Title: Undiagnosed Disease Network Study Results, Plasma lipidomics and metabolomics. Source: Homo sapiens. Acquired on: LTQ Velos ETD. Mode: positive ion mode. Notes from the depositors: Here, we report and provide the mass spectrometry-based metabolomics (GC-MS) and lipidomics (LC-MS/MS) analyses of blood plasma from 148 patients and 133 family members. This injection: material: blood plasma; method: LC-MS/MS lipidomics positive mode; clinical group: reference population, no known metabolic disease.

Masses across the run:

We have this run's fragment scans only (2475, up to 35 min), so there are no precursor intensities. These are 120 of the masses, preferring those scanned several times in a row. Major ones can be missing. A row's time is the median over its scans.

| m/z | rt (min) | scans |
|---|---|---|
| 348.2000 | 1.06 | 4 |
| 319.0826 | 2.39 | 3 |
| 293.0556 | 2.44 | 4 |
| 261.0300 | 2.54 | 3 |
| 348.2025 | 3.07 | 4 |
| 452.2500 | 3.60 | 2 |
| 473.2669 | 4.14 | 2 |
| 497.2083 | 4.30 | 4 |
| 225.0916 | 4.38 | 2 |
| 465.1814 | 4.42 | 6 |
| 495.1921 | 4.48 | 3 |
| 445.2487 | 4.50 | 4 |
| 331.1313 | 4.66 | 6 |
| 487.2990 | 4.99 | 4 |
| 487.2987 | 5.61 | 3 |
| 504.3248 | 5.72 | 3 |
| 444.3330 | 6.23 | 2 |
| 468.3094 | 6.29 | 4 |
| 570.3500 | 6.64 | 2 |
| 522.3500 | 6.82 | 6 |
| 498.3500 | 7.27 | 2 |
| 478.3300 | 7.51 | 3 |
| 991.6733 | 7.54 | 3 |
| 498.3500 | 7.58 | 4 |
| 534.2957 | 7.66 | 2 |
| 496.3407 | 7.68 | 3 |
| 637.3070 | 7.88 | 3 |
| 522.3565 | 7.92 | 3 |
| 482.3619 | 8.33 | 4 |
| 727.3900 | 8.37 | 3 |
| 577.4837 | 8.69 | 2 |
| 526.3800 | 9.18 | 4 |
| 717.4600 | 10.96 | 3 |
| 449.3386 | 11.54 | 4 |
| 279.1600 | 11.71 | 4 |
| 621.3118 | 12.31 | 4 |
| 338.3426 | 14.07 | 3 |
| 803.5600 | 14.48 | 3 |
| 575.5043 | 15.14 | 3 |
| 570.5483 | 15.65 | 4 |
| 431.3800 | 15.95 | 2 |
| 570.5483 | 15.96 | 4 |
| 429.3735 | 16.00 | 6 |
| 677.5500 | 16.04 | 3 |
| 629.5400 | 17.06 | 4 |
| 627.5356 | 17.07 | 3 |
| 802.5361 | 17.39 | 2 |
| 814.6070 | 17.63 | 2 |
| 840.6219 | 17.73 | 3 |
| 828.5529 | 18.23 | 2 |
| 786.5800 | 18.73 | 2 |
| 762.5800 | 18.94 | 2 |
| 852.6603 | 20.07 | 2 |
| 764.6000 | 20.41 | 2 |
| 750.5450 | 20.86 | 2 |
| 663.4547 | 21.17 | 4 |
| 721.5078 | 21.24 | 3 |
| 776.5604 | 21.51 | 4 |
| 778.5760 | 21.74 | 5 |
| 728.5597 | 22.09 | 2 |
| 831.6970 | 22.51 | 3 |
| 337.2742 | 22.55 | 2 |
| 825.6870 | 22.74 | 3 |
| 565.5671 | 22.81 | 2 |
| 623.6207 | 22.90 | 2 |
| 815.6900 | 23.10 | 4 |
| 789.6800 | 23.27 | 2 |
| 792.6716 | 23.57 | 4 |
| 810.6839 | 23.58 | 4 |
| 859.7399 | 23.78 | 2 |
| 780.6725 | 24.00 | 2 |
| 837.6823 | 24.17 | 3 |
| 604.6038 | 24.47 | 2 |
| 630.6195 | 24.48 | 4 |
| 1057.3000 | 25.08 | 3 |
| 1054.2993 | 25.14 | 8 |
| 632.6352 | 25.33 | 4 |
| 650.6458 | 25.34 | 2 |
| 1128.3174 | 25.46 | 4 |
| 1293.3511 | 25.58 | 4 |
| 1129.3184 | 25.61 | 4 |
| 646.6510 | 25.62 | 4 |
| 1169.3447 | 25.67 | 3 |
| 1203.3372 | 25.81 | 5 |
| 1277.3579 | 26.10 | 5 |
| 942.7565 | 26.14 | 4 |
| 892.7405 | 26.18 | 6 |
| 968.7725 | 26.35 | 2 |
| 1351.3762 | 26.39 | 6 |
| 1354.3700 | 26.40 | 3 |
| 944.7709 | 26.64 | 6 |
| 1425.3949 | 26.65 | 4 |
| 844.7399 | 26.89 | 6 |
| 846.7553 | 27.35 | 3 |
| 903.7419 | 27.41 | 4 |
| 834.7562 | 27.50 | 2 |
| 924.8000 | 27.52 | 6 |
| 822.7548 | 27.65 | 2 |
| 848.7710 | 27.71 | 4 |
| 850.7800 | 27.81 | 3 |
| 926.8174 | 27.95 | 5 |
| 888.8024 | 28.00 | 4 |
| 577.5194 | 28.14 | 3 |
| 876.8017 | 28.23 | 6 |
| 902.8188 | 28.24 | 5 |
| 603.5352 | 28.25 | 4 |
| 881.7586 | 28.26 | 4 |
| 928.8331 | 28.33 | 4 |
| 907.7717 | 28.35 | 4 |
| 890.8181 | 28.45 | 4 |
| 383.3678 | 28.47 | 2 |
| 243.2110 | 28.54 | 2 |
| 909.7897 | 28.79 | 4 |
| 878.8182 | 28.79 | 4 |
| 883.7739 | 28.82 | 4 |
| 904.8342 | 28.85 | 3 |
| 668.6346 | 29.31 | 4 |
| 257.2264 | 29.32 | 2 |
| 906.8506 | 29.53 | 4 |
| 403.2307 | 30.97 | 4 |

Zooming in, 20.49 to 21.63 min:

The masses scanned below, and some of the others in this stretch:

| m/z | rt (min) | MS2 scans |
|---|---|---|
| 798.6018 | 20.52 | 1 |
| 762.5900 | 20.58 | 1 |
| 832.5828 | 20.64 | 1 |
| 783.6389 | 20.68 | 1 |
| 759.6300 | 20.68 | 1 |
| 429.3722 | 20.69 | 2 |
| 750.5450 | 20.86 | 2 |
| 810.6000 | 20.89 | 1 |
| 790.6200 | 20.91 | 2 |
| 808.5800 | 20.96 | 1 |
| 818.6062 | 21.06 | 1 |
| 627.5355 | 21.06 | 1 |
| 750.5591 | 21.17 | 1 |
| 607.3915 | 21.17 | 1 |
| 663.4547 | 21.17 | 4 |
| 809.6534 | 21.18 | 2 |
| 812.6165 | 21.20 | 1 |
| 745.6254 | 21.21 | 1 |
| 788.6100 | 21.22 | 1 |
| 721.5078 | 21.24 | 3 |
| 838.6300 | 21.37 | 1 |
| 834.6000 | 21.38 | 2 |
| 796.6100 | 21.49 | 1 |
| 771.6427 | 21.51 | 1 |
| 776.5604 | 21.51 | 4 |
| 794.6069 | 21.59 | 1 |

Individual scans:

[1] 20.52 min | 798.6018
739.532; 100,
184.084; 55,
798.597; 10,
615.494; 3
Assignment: Best ion formula, uncertain: C45H85NO8P+. This scan alone may not settle the call.
Peak assignments: 798.597 = precursor; 739.532 = C42H76O8P+ (loss of C3H9N)

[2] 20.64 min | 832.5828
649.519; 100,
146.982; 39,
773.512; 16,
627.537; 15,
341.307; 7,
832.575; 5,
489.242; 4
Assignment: Tentatively the lipid PC 38:4 (C46H84NO8P, [M+Na]+).
Peak assignments: 832.575 = precursor; 773.512 = C43H75NaO8P+ (loss of C3H9N); 341.307 = C21H41O3+; 146.982 = C2H5NaO4P+

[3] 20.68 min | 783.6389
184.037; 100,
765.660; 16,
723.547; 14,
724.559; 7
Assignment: C45H88N2O6P+; most likely C45H87N2O6P as [M+H]+. No structure assigned. Likely class: Sphingolipids. This scan alone may not settle the call.
Peak assignments: 184.037 = C4H11NO5P+

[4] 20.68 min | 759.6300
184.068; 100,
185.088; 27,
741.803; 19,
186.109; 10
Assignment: Best ion formula, uncertain: C43H86N2O6P+. The selected precursor is its M+2 isotope peak.

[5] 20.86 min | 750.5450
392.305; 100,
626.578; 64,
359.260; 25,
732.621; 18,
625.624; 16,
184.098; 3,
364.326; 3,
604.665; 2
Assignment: Best ion formula, uncertain: C43H77NO7P+.
Peak assignments: 359.260 = C23H35O3+

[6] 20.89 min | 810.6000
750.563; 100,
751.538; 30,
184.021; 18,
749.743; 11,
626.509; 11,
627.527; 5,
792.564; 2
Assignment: Best ion formula, uncertain: C46H85NO8P+. This scan alone may not settle the call.

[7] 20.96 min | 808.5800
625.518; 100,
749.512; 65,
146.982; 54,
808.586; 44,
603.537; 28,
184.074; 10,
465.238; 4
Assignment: Best ion formula, uncertain: C44H84NNaO8P+.
Peak assignments: 808.586 = precursor; 749.512 = C41H75NaO8P+ (loss of C3H9N); 603.537 = C39H71O4+; 465.238 = C23H39NaO6P+; 146.982 = C2H5NaO4P+

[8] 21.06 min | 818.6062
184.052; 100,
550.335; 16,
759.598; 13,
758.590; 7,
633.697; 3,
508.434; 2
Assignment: Tentatively the lipid PC O-40:7 (C48H84NO7P, [M+H]+). This scan alone may not settle the call.
Peak assignments: 758.590 = C46H81NO5P+ (loss of C2H4O2)

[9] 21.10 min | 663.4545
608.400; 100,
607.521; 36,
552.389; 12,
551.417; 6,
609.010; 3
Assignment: Likely Tris(2,4-di-tert-butylphenyl)phosphate, CC(C)(C)c1ccc(OP(=O)(Oc2ccc(C(C)(C)C)cc2C(C)(C)C)Oc2ccc(C(C)(C)C)cc2C(C)(C)C)c(C(C)(C)C)c1 (C42H63O4P, [M+H]+). This scan alone may not settle the call.
Structure candidates for C42H63O4P [M+H]+, most likely first: Tris(2,4-di-tert-butylphenyl)phosphate, CC(C)(C)c1ccc(OP(=O)(Oc2ccc(C(C)(C)C)cc2C(C)(C)C)Oc2ccc(C(C)(C)C)cc2C(C)(C)C)c(C(C)(C)C)c1 0.78; something else 0.22
Peak assignments: 608.400 = C38H57O4P+•

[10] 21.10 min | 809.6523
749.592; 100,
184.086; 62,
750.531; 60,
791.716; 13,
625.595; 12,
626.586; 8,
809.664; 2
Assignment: Best ion formula, uncertain: C47H90N2O6P+. This scan alone may not settle the call.

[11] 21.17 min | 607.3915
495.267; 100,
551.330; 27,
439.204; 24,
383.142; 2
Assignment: C38H56O4P+; most likely C38H55O4P as [M+H]+. No structure assigned. Likely class: Organic phosphoric acids and derivatives.
Structure candidates for C38H55O4P [M+H]+, most likely first: CC(C)(C)c1ccc(OP(=O)(Oc2ccc(C(C)(C)C)cc2C(C)(C)C)Oc2ccc(C(C)(C)C)cc2C(C)(C)C)cc1 (in silico) 0.16; (2-tert-butylphenyl) bis(2,4-ditert-butylphenyl) phosphate, CC(C)(C)c1ccc(OP(=O)(Oc2ccccc2C(C)(C)C)Oc2ccc(C(C)(C)C)cc2C(C)(C)C)c(C(C)(C)C)c1 0.04; something else 0.80
Peak assignments: 551.330 = C34H48O4P+ (loss of C4H8); 495.267 = C30H40O4P+ (loss of C8H16); 439.204 = C26H32O4P+ (loss of C12H24)

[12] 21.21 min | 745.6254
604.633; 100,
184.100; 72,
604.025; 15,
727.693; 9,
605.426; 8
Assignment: Best ion formula, uncertain: C42H86N2O6P+. This scan alone may not settle the call.

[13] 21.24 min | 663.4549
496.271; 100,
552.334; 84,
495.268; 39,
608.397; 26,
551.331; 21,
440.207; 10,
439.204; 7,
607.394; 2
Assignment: Likely Tris(2,4-di-tert-butylphenyl)phosphate, CC(C)(C)c1ccc(OP(=O)(Oc2ccc(C(C)(C)C)cc2C(C)(C)C)Oc2ccc(C(C)(C)C)cc2C(C)(C)C)c(C(C)(C)C)c1 (C42H63O4P, [M+H]+).

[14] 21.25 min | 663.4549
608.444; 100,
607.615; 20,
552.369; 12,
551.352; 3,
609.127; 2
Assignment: Composition C42H64O4P+; not identified further. This scan alone may not settle the call. Much of the strong signal is not assigned to this ion.

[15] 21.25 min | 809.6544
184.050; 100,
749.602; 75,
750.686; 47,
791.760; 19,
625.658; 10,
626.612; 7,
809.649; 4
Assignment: Best ion formula, uncertain: C47H90N2O6P+. This scan alone may not settle the call.

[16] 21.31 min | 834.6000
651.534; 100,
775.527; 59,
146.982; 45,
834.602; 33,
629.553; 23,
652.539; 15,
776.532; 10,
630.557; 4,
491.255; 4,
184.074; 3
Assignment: Best ion formula, uncertain: C46H86NNaO8P+.
Peak assignments: 834.602 = precursor; 775.527 = C43H77NaO8P+ (loss of C3H9N); 629.553 = C41H73O4+; 146.982 = C2H5NaO4P+

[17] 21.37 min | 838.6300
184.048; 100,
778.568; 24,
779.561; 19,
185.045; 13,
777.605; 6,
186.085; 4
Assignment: Best ion formula, uncertain: C48H89NO8P+. This scan alone may not settle the call.

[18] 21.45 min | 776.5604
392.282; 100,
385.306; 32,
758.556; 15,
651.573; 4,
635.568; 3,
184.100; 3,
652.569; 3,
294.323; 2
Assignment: Best ion formula, uncertain: C45H79NO7P+.

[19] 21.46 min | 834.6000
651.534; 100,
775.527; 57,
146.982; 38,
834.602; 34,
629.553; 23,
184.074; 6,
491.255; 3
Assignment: Best ion formula, uncertain: C46H86NNaO8P+.
Peak assignments: 834.602 = precursor; 775.527 = C43H77NaO8P+ (loss of C3H9N); 629.553 = C41H73O4+; 146.982 = C2H5NaO4P+

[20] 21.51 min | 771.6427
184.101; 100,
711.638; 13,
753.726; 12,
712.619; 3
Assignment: Best ion formula, uncertain: C44H88N2O6P+. This scan alone may not settle the call.

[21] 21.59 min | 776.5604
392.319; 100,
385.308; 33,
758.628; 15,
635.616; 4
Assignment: Composition C45H79NO7P+; not identified further. This scan alone may not settle the call.

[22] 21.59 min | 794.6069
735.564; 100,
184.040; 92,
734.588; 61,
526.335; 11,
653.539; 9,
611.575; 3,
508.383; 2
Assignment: Best ion formula, uncertain: C46H85NO7P+. This scan alone may not settle the call.
Peak assignments: 734.588 = C44H81NO5P+ (loss of C2H4O2); 184.040 = C11H6NO2+

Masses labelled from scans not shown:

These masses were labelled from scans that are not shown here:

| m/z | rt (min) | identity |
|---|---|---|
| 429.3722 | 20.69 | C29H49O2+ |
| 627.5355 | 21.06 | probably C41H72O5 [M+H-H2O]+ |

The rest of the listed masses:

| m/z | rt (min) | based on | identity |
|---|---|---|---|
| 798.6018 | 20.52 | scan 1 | tentatively C45H85NO8P+ |
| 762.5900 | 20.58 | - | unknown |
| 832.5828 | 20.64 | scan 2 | tentatively PC 38:4, C46H84NO8P [M+Na]+ |
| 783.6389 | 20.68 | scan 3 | probably C45H87N2O6P [M+H]+ |
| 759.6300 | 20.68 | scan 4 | perhaps an isotope peak of C43H86N2O6P+ |
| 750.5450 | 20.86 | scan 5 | tentatively C43H77NO7P+ |
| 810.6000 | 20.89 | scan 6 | tentatively C46H85NO8P+ |
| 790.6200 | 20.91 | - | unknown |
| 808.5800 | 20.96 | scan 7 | tentatively C44H84NNaO8P+ |
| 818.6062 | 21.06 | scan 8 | tentatively PC O-40:7, C48H84NO7P [M+H]+ |
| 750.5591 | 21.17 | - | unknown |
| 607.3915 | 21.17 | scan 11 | probably C38H55O4P [M+H]+ |
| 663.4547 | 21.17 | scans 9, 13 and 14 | likely Tris(2,4-di-tert-butylphenyl)phosphate, C42H63O4P [M+H]+, usually a lab contaminant |
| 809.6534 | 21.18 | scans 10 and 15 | tentatively C47H90N2O6P+ |
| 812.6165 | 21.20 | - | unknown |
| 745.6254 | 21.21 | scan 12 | tentatively C42H86N2O6P+ |
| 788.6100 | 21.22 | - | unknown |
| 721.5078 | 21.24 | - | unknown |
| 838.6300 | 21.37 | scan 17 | tentatively C48H89NO8P+ |
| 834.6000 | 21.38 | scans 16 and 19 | tentatively C46H86NNaO8P+ |
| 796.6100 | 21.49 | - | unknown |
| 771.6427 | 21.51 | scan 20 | tentatively C44H88N2O6P+ |
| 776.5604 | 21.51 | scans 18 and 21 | tentatively C45H79NO7P+ |
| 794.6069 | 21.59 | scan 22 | tentatively C46H85NO7P+ |